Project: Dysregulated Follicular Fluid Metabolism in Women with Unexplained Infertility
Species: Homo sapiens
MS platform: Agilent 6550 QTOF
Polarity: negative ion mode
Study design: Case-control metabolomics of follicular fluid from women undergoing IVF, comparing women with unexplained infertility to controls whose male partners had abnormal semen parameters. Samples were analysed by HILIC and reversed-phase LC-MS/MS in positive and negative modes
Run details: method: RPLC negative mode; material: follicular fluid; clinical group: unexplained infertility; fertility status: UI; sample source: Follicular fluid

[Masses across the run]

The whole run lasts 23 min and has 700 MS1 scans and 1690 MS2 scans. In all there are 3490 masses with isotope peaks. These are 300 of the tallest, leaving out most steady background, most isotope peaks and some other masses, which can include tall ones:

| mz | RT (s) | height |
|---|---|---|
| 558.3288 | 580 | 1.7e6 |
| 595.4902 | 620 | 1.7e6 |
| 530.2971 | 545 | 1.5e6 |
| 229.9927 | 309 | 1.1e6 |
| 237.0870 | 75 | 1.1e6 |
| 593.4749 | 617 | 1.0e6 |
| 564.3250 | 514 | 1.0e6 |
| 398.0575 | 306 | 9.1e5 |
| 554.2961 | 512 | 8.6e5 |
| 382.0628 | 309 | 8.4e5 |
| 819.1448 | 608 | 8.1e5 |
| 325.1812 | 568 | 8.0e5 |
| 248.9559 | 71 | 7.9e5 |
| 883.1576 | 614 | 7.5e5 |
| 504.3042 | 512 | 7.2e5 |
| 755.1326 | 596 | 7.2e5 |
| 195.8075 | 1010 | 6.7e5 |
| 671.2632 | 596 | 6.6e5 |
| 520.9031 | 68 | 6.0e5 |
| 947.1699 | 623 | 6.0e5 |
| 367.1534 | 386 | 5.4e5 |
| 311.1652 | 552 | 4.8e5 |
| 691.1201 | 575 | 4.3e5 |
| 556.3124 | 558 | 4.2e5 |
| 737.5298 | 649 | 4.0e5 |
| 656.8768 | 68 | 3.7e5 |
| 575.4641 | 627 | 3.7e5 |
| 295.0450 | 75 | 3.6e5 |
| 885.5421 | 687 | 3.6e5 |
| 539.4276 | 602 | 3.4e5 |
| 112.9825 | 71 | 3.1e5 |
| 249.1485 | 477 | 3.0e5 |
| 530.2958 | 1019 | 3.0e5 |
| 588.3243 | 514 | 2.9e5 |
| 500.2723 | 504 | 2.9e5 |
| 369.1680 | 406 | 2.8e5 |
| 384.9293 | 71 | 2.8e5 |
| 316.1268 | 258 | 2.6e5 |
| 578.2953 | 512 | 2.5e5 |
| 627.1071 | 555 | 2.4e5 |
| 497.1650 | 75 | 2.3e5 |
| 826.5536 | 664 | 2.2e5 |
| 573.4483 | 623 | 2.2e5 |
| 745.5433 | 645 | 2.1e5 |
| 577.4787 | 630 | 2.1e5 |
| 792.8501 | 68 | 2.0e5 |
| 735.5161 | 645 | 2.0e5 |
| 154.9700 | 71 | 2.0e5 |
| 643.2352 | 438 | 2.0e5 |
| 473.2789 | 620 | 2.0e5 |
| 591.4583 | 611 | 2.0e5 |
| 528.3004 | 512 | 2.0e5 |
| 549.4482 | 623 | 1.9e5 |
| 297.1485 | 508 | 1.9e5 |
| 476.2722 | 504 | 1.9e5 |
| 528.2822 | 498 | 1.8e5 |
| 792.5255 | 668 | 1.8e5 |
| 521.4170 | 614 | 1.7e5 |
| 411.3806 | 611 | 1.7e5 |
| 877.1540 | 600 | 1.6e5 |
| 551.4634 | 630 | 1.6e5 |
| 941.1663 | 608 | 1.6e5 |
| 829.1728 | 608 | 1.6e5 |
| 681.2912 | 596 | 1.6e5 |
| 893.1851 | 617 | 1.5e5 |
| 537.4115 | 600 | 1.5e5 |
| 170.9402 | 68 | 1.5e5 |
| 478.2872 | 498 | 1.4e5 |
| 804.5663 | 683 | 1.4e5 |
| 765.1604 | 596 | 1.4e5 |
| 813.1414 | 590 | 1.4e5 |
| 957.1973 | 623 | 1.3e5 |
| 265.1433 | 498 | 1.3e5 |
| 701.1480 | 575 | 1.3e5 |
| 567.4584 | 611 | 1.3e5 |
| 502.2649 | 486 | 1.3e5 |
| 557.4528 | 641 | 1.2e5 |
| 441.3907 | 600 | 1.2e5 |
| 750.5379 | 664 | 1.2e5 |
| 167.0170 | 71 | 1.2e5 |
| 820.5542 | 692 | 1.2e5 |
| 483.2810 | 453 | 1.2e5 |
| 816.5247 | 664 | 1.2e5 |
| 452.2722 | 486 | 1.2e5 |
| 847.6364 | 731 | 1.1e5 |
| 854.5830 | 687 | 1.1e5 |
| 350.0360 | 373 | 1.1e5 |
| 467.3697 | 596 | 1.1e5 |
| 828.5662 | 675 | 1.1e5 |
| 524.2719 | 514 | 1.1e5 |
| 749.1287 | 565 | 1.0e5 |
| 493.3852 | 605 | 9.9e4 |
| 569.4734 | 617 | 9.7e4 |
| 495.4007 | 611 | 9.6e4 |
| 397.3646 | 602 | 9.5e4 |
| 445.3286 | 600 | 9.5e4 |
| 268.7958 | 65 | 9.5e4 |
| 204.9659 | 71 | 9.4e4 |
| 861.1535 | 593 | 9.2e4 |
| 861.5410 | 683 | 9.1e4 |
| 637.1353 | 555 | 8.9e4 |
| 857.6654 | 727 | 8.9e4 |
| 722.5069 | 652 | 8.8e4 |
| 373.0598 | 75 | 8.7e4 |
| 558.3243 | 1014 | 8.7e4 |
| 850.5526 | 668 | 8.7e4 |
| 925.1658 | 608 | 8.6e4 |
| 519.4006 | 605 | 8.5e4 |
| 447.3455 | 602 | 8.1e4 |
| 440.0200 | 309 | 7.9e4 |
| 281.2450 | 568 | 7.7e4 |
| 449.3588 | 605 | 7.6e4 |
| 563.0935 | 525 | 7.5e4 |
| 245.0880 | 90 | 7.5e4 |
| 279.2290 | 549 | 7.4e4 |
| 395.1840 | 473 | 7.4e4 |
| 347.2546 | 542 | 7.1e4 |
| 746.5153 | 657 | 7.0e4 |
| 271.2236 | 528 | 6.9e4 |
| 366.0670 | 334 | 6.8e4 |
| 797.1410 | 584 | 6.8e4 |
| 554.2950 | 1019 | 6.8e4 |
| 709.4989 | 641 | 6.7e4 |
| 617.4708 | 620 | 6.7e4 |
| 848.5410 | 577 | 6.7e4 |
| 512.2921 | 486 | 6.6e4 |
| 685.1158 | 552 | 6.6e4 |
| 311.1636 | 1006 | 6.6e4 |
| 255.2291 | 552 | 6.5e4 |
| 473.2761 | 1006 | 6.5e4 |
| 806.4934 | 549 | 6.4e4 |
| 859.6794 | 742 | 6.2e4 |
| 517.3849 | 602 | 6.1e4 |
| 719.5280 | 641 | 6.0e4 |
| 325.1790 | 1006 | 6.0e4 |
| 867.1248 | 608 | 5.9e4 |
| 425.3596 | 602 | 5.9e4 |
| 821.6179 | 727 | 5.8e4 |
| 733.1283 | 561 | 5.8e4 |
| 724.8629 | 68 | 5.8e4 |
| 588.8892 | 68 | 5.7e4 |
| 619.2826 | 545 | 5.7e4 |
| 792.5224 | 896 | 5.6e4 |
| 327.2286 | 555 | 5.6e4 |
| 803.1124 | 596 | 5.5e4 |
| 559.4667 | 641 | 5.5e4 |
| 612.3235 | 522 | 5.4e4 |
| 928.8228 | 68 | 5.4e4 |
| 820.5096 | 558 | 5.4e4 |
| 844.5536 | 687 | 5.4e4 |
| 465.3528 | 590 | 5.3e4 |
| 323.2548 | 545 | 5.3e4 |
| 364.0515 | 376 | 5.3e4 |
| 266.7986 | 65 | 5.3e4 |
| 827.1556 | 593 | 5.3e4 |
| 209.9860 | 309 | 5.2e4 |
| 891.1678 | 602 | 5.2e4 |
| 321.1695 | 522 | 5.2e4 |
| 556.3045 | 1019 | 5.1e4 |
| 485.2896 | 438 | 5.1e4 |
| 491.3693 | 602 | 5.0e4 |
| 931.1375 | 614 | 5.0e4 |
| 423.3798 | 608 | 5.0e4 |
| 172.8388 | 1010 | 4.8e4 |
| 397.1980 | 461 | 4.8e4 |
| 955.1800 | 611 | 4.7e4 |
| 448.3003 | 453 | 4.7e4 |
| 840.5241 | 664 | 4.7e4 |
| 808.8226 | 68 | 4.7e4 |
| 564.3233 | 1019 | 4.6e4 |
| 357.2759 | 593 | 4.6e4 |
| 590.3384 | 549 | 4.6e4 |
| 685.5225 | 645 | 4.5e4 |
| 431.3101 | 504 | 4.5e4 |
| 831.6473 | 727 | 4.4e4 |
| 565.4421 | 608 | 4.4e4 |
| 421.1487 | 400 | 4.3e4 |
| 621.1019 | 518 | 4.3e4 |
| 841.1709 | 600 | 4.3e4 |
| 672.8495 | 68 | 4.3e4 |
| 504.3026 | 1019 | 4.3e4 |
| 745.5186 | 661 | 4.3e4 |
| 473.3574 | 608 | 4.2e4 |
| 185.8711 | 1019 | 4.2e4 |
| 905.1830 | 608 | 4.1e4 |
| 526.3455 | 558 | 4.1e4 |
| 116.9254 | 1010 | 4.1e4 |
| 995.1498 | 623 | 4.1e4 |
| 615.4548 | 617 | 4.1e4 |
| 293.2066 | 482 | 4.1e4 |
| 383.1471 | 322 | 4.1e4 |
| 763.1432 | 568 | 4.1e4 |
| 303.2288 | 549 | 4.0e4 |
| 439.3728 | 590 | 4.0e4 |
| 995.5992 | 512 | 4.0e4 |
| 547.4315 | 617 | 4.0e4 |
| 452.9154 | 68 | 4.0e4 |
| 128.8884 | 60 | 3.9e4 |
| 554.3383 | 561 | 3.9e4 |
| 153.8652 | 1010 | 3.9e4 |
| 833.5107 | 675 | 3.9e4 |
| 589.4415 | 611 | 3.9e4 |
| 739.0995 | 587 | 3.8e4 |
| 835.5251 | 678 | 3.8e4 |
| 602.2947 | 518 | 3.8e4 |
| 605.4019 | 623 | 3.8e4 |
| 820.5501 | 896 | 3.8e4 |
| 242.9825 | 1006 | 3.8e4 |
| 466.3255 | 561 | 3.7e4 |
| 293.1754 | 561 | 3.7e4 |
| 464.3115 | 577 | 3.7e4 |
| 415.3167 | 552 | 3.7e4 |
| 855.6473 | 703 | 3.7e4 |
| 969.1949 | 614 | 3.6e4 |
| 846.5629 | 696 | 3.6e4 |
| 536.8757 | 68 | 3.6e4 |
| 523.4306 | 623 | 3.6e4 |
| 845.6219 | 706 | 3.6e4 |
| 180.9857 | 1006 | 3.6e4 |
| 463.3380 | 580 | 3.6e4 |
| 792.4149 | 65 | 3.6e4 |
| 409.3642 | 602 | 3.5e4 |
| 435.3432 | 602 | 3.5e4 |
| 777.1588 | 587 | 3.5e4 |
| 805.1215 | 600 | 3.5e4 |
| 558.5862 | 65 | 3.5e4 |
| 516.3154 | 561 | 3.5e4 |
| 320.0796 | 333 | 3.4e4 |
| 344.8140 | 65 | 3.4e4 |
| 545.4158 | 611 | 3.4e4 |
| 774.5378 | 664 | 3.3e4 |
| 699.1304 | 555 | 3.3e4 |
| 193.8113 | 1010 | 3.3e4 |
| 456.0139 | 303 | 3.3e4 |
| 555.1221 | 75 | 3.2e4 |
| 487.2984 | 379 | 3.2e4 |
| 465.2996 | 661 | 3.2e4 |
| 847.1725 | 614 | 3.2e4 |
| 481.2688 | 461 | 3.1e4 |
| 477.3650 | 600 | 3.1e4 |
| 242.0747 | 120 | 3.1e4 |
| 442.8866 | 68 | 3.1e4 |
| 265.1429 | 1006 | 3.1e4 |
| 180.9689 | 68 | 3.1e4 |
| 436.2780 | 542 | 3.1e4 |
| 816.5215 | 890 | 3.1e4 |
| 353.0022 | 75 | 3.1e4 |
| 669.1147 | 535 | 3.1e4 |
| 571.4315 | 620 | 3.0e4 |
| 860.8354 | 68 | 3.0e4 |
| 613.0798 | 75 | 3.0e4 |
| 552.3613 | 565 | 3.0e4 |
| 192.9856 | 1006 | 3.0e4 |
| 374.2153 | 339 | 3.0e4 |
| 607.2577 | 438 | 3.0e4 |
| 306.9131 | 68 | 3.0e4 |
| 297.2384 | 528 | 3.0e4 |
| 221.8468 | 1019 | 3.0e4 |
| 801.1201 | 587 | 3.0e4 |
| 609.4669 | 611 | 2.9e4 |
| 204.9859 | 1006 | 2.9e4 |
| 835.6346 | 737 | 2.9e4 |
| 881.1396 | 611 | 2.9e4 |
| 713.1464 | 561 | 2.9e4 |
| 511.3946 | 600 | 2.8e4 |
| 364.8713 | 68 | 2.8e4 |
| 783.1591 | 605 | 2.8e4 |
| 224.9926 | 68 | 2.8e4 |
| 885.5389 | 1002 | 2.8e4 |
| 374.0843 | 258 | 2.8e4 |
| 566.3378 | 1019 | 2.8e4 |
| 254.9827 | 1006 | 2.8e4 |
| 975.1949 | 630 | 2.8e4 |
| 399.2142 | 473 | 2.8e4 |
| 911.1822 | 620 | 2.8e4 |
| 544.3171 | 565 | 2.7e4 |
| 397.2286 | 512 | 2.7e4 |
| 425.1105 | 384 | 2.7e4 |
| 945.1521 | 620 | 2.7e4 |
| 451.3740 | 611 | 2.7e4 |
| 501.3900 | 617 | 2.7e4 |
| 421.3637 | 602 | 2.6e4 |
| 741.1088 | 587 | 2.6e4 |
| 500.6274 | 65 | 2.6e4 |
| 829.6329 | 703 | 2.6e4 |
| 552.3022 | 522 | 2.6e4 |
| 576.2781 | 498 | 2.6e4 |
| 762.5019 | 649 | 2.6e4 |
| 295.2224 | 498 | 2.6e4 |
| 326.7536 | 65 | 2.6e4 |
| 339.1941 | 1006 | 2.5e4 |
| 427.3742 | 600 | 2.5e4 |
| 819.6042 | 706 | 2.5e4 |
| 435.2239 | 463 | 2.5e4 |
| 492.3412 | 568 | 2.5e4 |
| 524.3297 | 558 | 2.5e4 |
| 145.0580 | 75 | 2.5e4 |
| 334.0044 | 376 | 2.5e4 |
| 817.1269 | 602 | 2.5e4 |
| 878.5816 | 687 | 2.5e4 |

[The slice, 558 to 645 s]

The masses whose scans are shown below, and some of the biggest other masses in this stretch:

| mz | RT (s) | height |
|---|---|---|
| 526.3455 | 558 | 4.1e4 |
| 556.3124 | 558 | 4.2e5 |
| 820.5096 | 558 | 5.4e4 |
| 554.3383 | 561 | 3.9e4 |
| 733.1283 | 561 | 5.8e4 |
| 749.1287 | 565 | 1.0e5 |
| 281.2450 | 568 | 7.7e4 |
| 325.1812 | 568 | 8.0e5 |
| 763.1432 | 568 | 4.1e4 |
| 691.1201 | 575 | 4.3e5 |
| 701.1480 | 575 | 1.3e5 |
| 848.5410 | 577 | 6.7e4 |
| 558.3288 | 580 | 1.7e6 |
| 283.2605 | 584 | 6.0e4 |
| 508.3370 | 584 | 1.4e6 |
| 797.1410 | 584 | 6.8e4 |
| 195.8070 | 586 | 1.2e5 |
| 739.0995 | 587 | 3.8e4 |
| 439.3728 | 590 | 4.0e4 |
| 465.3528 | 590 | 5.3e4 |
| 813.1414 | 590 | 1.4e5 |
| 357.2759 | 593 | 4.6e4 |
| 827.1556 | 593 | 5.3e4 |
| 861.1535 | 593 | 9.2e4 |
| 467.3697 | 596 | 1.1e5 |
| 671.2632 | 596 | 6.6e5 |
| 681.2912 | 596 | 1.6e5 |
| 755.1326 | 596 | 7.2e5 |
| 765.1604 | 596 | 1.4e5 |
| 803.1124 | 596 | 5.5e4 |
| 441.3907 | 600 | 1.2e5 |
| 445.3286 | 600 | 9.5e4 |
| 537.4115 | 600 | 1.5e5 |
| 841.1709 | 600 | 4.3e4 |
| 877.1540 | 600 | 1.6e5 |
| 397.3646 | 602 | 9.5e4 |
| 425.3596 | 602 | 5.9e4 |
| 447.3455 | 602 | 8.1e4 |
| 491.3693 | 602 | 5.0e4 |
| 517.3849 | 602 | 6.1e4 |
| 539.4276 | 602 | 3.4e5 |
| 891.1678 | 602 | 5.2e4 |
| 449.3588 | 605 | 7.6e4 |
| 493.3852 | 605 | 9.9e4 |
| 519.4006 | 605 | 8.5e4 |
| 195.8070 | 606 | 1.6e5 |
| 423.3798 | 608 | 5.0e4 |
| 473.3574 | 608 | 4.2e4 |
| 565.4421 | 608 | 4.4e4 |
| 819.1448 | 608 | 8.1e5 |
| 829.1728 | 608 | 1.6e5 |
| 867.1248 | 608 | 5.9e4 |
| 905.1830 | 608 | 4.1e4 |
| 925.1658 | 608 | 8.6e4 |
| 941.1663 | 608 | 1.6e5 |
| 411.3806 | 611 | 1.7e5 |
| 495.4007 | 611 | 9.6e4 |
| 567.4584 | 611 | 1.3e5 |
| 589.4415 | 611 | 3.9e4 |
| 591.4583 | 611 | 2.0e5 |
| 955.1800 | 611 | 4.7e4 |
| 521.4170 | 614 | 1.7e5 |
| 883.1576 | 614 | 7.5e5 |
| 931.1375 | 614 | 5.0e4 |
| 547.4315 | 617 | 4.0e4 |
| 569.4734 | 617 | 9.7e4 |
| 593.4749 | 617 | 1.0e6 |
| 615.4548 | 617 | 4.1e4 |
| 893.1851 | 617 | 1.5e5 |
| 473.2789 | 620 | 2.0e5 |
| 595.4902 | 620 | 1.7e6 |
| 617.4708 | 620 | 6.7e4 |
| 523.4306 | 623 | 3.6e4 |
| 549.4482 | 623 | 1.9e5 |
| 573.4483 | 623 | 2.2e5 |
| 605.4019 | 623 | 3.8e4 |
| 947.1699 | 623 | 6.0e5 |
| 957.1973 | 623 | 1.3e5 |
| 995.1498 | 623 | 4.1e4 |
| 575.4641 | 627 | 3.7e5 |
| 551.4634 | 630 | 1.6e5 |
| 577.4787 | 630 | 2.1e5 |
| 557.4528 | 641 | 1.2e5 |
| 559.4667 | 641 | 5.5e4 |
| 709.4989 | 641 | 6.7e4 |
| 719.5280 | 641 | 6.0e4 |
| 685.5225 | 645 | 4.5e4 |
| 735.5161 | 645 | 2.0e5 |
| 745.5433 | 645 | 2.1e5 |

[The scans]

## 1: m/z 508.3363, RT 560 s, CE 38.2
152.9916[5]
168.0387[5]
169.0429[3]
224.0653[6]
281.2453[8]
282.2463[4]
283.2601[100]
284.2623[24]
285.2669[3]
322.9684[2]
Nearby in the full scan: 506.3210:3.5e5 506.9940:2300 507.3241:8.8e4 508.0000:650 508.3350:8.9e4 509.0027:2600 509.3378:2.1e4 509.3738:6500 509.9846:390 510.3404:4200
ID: Best ion formula, uncertain: C25H51NO7P-. Another ion of the same compound would help confirm this.

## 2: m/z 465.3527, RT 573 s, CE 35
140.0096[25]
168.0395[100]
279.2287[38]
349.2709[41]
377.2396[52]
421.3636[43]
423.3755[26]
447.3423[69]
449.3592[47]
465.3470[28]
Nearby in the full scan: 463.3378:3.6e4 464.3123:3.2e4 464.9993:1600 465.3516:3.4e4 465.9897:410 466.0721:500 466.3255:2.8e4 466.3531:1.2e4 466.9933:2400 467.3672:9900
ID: Best ion formula, uncertain: C28H49O5-. This scan alone may not settle the call. Much of the strong signal is not assigned to this ion.

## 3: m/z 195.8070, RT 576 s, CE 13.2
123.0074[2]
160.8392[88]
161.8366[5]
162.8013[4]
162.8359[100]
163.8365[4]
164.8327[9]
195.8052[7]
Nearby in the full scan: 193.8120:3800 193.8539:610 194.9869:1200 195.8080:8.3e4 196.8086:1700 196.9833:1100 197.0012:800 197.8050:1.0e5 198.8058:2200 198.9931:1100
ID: Likely inorganic or metal-containing ion. Confidence 0.80.

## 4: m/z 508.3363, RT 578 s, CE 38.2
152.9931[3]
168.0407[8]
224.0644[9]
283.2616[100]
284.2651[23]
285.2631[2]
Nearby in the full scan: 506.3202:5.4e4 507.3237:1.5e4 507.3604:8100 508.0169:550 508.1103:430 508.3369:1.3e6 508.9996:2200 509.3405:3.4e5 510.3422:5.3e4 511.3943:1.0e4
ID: Tentatively CCCCCCCCCCCCCCCCCC(=O)OCC(O)COP(=O)(O)OCCN(C)C or a related isomer (C25H52NO7P, [M-H]-). Confidence 0.52. Likely class: Glycerophospholipids.
Peaks:
- 283.2616 C18H35O2-
Structure candidates for C25H52NO7P [M-H]-, most likely first:
- CCCCCCCCCCCCCCCCCC(=O)OCC(O)COP(=O)(O)OCCN(C)C, p=29%
- not listed, p=71%

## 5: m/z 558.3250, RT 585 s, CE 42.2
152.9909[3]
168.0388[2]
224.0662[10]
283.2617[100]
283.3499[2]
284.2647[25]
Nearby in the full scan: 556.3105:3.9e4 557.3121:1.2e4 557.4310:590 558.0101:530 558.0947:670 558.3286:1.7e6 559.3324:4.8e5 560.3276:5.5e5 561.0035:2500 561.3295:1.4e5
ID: Ranked ion formulas (unconfirmed): C28H48NO10-, score 0.49.

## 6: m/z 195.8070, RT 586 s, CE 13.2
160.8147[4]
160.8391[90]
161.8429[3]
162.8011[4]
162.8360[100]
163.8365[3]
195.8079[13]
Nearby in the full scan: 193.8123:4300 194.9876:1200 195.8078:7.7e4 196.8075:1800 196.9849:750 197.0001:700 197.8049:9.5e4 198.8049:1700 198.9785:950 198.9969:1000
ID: Likely inorganic or metal-containing ion. Confidence 0.80.

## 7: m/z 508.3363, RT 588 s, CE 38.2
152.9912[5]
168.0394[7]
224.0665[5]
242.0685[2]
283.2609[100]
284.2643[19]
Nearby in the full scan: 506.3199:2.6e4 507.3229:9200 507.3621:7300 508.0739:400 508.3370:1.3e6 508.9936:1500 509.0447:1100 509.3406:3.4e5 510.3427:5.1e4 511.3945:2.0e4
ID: Tentatively CCCCCCCCCCCCCCCCCC(=O)OCC(O)COP(=O)(O)OCCN(C)C or a related isomer (C25H52NO7P, [M-H]-). Confidence 0.52.
Peaks:
- 224.0665 C7H15NO5P-
- 283.2609 C18H35O2-
Structure candidates for C25H52NO7P [M-H]-, most likely first:
- CCCCCCCCCCCCCCCCCC(=O)OCC(O)COP(=O)(O)OCCN(C)C, p=29%
- not listed, p=71%

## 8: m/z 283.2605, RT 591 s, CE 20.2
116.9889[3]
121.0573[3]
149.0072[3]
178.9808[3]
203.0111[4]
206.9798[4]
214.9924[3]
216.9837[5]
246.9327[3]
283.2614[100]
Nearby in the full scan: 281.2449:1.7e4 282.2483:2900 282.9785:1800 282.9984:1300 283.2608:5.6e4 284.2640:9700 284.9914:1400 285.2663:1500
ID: This mass peaks at the same time as that of scan 4, whose fragments include this mass, so it may be a piece broken off in the ion source. Without that clue: The ion is C18H35O2-. Possibly formed in the source.

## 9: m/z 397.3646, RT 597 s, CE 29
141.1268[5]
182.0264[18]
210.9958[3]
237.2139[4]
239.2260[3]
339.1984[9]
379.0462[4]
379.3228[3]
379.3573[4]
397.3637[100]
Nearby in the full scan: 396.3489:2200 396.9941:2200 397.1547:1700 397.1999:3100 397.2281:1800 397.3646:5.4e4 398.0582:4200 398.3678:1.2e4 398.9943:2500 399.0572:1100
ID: No confident match or formula.

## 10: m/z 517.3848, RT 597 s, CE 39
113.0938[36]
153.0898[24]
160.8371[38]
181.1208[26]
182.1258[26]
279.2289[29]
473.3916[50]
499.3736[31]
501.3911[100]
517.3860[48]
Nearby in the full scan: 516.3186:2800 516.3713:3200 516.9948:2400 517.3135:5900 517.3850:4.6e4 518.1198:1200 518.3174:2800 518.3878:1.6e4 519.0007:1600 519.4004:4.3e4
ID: Neutral losses: H2O to 499.3736.

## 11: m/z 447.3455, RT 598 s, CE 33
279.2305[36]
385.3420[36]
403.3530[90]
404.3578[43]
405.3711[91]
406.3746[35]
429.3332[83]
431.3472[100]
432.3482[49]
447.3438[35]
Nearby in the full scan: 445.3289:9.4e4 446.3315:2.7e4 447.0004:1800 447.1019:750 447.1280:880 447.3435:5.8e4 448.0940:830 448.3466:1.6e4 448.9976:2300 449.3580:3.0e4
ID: Best ion formula, uncertain: C28H47O4-. Much of the strong signal is not assigned to this ion.

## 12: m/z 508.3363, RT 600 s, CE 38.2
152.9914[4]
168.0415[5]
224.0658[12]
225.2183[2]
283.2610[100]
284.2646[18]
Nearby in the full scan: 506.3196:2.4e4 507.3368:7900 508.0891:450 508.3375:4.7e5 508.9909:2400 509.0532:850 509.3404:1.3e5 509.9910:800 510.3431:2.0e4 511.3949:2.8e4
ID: Best ion formula, uncertain: C25H51NO7P-. Another ion of the same compound would help confirm this. Confidence 0.81.
Peaks:
- 283.2610 C18H35O2-

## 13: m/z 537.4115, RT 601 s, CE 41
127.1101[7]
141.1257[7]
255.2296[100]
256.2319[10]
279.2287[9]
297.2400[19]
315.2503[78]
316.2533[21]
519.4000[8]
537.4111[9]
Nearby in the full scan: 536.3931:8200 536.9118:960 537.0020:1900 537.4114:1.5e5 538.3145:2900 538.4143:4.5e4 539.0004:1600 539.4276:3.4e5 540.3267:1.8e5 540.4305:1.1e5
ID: Best ion formula, uncertain: C32H57O6-. This scan alone may not settle the call. Confidence 0.82.
Peaks:
- 255.2296 C16H31O2-
- 297.2400 C18H33O3-
- 315.2503 C18H35O4-
- 519.4000 C32H55O5- (H2O lost)
- 537.4111 C32H57O6- precursor

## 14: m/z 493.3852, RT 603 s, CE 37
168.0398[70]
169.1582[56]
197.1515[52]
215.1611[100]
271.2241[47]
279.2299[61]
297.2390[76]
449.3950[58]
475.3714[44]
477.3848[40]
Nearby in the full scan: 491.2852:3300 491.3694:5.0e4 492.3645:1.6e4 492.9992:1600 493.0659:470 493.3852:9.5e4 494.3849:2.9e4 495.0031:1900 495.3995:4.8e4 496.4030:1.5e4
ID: Best ion formula, uncertain: C30H53O5-. Much of the strong signal is not assigned to this ion.

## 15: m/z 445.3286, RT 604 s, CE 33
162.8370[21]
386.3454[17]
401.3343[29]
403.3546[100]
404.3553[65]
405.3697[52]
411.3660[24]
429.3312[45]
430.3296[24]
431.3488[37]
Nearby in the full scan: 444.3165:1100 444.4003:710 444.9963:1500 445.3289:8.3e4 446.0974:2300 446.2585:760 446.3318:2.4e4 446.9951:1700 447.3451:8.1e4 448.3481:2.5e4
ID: Best ion formula, uncertain: C28H45O4-. Much of the strong signal is not assigned to this ion.

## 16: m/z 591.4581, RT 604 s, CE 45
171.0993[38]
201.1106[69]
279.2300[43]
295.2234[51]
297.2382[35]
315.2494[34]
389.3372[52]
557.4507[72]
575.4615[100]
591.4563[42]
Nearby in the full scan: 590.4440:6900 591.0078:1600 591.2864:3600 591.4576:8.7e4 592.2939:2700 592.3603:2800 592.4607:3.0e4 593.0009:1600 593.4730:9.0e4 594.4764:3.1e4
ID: Best ion formula, uncertain: C36H63O6-. This scan alone may not settle the call. Much of the strong signal is not assigned to this ion.

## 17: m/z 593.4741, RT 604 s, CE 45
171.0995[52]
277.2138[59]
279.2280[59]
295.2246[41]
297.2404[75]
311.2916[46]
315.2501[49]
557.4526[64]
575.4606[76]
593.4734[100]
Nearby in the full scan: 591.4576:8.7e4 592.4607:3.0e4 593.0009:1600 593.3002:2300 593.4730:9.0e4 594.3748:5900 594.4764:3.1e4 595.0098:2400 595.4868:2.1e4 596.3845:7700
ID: Ion C36H65O6-, likely [M-H]- of C36H66O6; structure open. This scan alone may not settle the call. Confidence 0.87.
Peaks:
- 277.2138 C18H29O2-
- 295.2246 C18H31O3-
- 297.2404 C18H33O3-
- 311.2916 C20H39O2-
- 315.2501 C18H35O4-
- 557.4526 C36H61O4- (2 H2O lost)
- 575.4606 C36H63O5- (H2O lost)
- 593.4734 C36H65O6- precursor

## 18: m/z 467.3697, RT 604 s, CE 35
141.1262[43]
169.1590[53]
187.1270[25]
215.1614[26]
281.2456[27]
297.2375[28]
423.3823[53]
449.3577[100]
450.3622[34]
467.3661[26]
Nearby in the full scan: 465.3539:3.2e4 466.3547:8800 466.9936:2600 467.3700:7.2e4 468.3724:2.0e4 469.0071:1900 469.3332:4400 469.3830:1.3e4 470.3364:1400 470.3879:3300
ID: Best ion formula, uncertain: C28H51O5-. This scan alone may not settle the call. Much of the strong signal is not assigned to this ion.

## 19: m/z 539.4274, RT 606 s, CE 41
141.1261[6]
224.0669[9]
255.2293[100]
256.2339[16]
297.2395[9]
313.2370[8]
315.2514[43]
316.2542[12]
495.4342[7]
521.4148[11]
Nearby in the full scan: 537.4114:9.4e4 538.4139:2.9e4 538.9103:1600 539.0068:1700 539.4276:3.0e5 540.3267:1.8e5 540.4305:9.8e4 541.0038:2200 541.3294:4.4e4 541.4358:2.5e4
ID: Ion C32H59O6-, likely [M-H]- of C32H60O6; structure open. Confidence 0.91. Likely class: Fatty Acyls. This scan alone may not settle the call.
Peaks:
- 255.2293 C16H31O2-
- 297.2395 C18H33O3-
- 313.2370 C18H33O4-
- 315.2514 C18H35O4-
- 521.4148 C32H57O5- (H2O lost)

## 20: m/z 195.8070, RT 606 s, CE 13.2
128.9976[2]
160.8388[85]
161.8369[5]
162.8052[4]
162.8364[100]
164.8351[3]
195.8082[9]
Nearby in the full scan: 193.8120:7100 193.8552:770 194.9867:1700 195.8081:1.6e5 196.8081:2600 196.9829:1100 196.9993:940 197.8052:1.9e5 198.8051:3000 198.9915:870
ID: Likely inorganic or metal-containing ion. Confidence 0.80.

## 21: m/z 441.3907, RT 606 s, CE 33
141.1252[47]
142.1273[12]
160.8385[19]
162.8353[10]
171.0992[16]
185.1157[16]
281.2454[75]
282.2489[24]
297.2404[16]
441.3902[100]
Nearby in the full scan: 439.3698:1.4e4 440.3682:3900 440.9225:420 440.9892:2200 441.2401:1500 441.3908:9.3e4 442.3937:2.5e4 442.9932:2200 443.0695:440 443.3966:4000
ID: Best ion formula, uncertain: C27H53O4-.

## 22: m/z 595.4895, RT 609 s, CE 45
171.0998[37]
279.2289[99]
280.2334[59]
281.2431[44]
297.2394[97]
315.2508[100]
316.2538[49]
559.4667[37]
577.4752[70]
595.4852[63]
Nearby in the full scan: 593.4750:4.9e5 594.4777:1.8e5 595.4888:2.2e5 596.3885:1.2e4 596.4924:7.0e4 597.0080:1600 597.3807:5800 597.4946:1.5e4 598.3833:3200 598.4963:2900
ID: The ion at 297.2394 would be the monomer if this is a proton-bound dimer. Neutral losses: 2 H2O to 559.4667.

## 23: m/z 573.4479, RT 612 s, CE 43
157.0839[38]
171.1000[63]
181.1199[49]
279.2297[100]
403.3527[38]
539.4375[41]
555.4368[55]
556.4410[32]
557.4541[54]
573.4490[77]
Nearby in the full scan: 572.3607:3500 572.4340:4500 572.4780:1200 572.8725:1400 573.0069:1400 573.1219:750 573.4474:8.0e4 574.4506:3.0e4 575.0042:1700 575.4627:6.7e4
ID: Best ion formula, uncertain: C36H61O5-. This scan alone may not settle the call. Much of the strong signal is not assigned to this ion.

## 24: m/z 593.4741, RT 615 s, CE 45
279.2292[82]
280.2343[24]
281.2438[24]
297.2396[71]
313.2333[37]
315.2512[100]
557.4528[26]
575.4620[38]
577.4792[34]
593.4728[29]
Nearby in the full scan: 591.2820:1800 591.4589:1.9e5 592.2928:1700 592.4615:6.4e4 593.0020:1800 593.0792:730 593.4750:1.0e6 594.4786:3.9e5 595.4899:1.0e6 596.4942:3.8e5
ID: Ion C36H65O6-, likely [M-H]- of C36H66O6; structure open. This scan alone may not settle the call. Confidence 0.87.
Peaks:
- 279.2292 C18H31O2-
- 297.2396 C18H33O3-
- 315.2512 C18H35O4-
- 557.4528 C36H61O4- (2 H2O lost)
- 575.4620 C36H63O5- (H2O lost)
- 593.4728 C36H65O6- precursor

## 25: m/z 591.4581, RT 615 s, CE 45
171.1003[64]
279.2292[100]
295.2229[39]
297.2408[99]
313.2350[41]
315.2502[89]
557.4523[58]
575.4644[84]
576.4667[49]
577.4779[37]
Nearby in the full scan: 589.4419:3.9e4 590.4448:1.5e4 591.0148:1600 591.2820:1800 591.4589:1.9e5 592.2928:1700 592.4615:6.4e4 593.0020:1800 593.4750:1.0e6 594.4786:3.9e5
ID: Best ion formula, uncertain: C36H63O6-. This scan alone may not settle the call. Confidence 0.80.
Peaks:
- 171.1003 C9H15O3-
- 279.2292 C18H31O2-
- 297.2408 C18H33O3-
- 313.2350 C18H33O4-
- 315.2502 C18H35O4-

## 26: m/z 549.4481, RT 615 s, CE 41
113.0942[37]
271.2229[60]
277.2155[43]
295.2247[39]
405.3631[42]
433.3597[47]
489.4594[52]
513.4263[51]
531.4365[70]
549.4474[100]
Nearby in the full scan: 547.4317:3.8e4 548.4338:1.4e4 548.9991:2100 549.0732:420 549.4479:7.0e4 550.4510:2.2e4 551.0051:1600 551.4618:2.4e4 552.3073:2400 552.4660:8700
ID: Best ion formula, uncertain: C33H62N2O2P-. This scan alone may not settle the call.

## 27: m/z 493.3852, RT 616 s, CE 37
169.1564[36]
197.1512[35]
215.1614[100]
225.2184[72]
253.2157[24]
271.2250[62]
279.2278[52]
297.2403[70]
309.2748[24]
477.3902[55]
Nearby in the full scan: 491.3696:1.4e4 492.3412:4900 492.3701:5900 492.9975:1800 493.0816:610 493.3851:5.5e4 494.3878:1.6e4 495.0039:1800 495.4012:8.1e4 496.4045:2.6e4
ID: No annotation.

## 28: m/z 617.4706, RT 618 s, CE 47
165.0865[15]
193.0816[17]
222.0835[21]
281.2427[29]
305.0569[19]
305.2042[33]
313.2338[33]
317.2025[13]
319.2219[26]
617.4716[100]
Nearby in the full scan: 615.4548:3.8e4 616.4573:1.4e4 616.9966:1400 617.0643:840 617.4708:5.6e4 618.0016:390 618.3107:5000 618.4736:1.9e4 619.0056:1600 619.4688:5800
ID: The ion is C36H66NaO6-. Another ion of the same compound would help confirm this.

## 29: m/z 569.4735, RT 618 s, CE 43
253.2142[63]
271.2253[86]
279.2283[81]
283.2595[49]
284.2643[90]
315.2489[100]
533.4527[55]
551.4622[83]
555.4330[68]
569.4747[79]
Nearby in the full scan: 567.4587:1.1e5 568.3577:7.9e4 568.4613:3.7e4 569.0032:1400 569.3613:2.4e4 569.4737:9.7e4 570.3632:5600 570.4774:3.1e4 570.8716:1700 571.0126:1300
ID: Best ion formula, uncertain: C34H65O6-. This scan alone may not settle the call. Much of the strong signal is not assigned to this ion.

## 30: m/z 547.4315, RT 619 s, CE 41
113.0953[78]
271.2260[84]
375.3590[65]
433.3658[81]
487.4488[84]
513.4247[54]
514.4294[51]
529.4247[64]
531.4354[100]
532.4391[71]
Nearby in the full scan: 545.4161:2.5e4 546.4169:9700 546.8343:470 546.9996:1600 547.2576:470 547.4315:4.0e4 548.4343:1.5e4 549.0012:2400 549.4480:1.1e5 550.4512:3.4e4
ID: Best ion formula, uncertain: C34H59O5-. Another ion of the same compound would help confirm this.

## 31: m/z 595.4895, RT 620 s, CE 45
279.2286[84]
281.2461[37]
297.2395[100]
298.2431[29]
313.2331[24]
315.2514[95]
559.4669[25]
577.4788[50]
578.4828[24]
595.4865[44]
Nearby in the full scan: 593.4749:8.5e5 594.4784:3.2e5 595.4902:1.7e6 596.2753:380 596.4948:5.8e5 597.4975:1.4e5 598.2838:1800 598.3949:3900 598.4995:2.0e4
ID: The ion is C36H67O6-. This scan alone may not settle the call. Confidence 0.96.
Peaks:
- 281.2461 C18H33O2-
- 297.2395 C18H33O3-
- 315.2514 C18H35O4-
- 559.4669 C36H63O4- (2 H2O lost)
- 577.4788 C36H65O5- (H2O lost)
- 595.4865 C36H67O6- precursor

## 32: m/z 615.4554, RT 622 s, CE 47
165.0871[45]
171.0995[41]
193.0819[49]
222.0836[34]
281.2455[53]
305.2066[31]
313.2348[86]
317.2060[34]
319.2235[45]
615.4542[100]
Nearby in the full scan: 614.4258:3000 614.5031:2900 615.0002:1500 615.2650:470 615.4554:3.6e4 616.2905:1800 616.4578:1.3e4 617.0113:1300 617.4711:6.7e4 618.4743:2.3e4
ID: This mass peaks at the same time as that of scan 17, and together they fit one molecule, C36H66O6, as [M-H]- there and [M+Na-2H]- here. The ion is then C36H64NaO6-.
Peaks:
- 171.0995 C7H16NaO3-
- 193.0819 C9H14NaO3-
- 305.2066 C17H30NaO3-
- 317.2060 C18H30NaO3-
- 615.4542 C36H64NaO6- precursor

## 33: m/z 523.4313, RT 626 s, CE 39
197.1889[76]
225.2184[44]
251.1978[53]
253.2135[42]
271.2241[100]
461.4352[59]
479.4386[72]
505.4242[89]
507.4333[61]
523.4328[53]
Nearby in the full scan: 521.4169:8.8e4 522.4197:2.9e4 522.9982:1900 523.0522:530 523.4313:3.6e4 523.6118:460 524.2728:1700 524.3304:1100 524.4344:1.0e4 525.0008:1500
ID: Best ion formula, uncertain: C32H59O5-. This scan alone may not settle the call. Much of the strong signal is not assigned to this ion.

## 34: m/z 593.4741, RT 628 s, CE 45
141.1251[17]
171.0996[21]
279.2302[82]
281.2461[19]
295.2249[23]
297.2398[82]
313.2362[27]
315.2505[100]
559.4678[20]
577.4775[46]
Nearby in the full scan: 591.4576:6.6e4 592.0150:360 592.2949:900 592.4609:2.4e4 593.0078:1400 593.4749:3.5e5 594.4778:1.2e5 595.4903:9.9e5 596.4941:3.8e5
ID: Best ion formula, uncertain: C36H65O6-. Another ion of the same compound would help confirm this. Confidence 0.83.
Peaks:
- 279.2302 C18H31O2-
- 281.2461 C18H33O2-
- 295.2249 C18H31O3-
- 297.2398 C18H33O3-
- 313.2362 C18H33O4-
- 315.2505 C18H35O4-

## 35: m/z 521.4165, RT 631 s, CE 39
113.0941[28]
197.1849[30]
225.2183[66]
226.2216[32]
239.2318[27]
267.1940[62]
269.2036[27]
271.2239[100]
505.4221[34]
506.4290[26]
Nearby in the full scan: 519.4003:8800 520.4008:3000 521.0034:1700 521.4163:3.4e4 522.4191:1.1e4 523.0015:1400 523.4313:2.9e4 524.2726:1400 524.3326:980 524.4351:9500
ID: Best ion formula, uncertain: C32H57O5-. Much of the strong signal is not assigned to this ion.

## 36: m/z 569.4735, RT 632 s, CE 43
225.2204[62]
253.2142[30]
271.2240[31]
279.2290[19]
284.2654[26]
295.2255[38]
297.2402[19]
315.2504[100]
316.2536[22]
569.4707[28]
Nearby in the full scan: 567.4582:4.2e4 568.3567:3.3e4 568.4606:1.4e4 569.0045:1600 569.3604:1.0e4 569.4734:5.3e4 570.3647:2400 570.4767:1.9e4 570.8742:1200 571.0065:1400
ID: Best ion formula, uncertain: C34H65O6-. This scan alone may not settle the call. Confidence 0.85.
Peaks:
- 225.2204 C15H29O-
- 253.2142 C16H29O2-
- 271.2240 C16H31O3-
- 279.2290 C18H31O2-
- 295.2255 C18H31O3-
- 297.2402 C18H33O3-
- 315.2504 C18H35O4-
- 569.4707 C34H65O6- precursor

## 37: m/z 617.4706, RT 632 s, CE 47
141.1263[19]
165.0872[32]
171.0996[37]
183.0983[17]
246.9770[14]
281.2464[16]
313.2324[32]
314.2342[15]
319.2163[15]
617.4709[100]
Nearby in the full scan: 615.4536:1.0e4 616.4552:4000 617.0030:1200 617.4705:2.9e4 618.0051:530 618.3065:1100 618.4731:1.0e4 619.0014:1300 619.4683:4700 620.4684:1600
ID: Best ion formula, uncertain: C36H66NaO6-. Another ion of the same compound would help confirm this.

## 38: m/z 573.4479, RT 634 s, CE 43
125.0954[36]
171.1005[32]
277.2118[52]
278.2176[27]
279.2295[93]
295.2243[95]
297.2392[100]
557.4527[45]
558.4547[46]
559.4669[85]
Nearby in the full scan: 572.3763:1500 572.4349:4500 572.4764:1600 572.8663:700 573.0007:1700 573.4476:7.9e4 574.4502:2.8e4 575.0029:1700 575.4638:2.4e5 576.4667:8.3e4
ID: Best ion formula, uncertain: C36H61O5-. This scan alone may not settle the call. Much of the strong signal is not assigned to this ion.

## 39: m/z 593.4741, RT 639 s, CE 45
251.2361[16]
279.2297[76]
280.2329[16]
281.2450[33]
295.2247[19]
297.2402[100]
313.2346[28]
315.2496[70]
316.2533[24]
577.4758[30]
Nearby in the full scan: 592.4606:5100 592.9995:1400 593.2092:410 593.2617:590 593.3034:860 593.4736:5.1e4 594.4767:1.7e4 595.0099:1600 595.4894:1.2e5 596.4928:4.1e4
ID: Best ion formula, uncertain: C36H65O6-. Another ion of the same compound would help confirm this. Confidence 0.51.
Peaks:
- 251.2361 C17H31O-
- 279.2297 C18H31O2-
- 281.2450 C18H33O2-
- 295.2247 C18H31O3-
- 297.2402 C18H33O3-
- 313.2346 C18H33O4-
- 315.2496 C18H35O4-

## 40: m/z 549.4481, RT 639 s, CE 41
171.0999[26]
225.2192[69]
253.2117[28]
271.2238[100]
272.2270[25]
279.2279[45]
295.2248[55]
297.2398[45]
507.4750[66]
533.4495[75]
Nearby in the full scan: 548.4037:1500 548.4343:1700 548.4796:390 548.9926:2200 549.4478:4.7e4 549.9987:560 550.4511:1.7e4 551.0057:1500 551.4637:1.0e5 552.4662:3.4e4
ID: Unknown.

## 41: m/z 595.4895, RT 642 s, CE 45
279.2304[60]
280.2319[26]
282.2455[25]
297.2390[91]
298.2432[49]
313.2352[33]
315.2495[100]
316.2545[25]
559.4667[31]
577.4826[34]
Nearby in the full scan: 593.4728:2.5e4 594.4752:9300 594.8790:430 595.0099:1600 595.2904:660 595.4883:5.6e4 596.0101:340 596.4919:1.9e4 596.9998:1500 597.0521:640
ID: Best ion formula, uncertain: C36H67O6-. This spectrum alone may not be enough to confirm it. Much of the strong signal is not assigned to this ion.

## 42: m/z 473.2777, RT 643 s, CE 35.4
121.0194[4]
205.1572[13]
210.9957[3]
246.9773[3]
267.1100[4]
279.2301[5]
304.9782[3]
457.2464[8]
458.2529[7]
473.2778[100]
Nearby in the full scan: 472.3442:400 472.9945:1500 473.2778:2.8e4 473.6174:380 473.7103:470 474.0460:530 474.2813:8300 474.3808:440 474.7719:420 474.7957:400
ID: Best ion formula, uncertain: C28H42O4P-.

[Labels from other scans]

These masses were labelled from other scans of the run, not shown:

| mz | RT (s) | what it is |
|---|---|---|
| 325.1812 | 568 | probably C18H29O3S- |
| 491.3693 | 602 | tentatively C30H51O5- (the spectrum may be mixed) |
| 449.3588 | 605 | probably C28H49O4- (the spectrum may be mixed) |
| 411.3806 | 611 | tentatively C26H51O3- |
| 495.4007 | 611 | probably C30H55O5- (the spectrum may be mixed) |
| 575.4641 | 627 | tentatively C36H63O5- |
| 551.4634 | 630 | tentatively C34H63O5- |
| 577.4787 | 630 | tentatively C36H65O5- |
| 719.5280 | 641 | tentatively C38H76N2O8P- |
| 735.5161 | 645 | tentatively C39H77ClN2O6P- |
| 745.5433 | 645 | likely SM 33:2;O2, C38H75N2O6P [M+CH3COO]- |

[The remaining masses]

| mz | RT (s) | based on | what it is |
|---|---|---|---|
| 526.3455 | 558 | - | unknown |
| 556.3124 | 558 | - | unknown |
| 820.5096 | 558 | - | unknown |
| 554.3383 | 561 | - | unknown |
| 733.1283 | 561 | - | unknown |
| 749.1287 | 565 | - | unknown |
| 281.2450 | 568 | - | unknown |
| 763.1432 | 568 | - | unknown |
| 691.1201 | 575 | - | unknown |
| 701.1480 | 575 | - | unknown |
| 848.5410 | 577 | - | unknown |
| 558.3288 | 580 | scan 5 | unknown |
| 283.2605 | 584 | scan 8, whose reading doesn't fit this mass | unknown |
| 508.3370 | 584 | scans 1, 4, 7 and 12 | tentatively CCCCCCCCCCCCCCCCCC(=O)OCC(O)COP(=O)(O)OCCN(C)C or an isomer, C25H52NO7P [M-H]- |
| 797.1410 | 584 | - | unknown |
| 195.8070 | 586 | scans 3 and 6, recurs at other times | probably an inorganic or metal-containing ion (perhaps background, or a peak's tail) |
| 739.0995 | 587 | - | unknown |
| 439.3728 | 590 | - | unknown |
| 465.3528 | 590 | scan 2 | tentatively C28H49O5- (the spectrum may be mixed) |
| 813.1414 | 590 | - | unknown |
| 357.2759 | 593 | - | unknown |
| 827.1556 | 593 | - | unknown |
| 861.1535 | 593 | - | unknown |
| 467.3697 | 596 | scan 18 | tentatively C28H51O5- (the spectrum may be mixed) |
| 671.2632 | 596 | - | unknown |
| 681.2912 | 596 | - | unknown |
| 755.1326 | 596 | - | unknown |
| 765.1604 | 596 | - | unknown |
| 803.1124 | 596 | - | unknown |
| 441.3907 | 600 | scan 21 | tentatively C27H53O4- |
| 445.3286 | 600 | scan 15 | tentatively C28H45O4- (the spectrum may be mixed) |
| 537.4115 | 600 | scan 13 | tentatively C32H57O6- |
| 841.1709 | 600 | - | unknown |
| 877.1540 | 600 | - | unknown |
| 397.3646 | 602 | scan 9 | unknown |
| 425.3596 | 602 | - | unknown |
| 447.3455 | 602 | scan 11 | tentatively C28H47O4- (the spectrum may be mixed) |
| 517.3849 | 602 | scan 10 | unknown |
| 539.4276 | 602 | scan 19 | probably C32H60O6 [M-H]- |
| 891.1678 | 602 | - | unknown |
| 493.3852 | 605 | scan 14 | tentatively C30H53O5- (the spectrum may be mixed) |
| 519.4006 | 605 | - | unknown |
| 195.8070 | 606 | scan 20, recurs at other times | probably an inorganic or metal-containing ion (perhaps background, or a peak's tail) |
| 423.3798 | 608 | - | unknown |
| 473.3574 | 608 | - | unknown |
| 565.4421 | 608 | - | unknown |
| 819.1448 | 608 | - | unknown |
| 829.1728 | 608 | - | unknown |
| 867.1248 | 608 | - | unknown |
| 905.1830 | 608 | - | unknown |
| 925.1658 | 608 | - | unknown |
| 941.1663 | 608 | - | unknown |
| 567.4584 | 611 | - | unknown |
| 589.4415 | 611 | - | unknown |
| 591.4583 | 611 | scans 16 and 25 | tentatively C36H63O6- (the spectrum may be mixed) |
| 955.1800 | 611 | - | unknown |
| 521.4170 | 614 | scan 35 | tentatively C32H57O5- (the spectrum may be mixed) |
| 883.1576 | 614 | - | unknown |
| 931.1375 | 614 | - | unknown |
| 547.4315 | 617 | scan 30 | tentatively C34H59O5- |
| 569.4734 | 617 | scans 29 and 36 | tentatively C34H65O6- (the spectrum may be mixed) |
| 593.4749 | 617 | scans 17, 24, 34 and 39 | probably C36H66O6 [M-H]- |
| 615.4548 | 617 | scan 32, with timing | probably [M+Na-2H]- of the molecule that gives 593.4749 (C36H66O6) |
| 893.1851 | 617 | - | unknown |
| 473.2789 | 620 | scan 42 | tentatively C28H42O4P- |
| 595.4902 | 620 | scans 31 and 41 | probably C36H67O6- |
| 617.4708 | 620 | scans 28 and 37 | probably C36H66NaO6- |
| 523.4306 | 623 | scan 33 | tentatively C32H59O5- (the spectrum may be mixed) |
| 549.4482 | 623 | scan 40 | unknown |
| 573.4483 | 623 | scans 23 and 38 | tentatively C36H61O5- (the spectrum may be mixed) |
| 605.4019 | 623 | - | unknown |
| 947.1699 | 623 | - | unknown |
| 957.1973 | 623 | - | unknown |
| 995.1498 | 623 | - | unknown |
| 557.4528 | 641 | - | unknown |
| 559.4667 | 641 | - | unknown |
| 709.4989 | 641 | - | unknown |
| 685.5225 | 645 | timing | probably [M-H]- of the molecule that gives 745.5433 (likely SM 33:2;O2) |

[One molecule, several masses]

- At 617 s, 2 masses probably come from one molecule, C36H66O6: 593.4749 [M-H]- and 615.4548 [M+Na-2H]-.
- At 645 s, 2 masses probably come from one molecule, likely SM 33:2;O2 (C38H75N2O6P): 745.5433 [M+CH3COO]- and 685.5225 [M-H]-.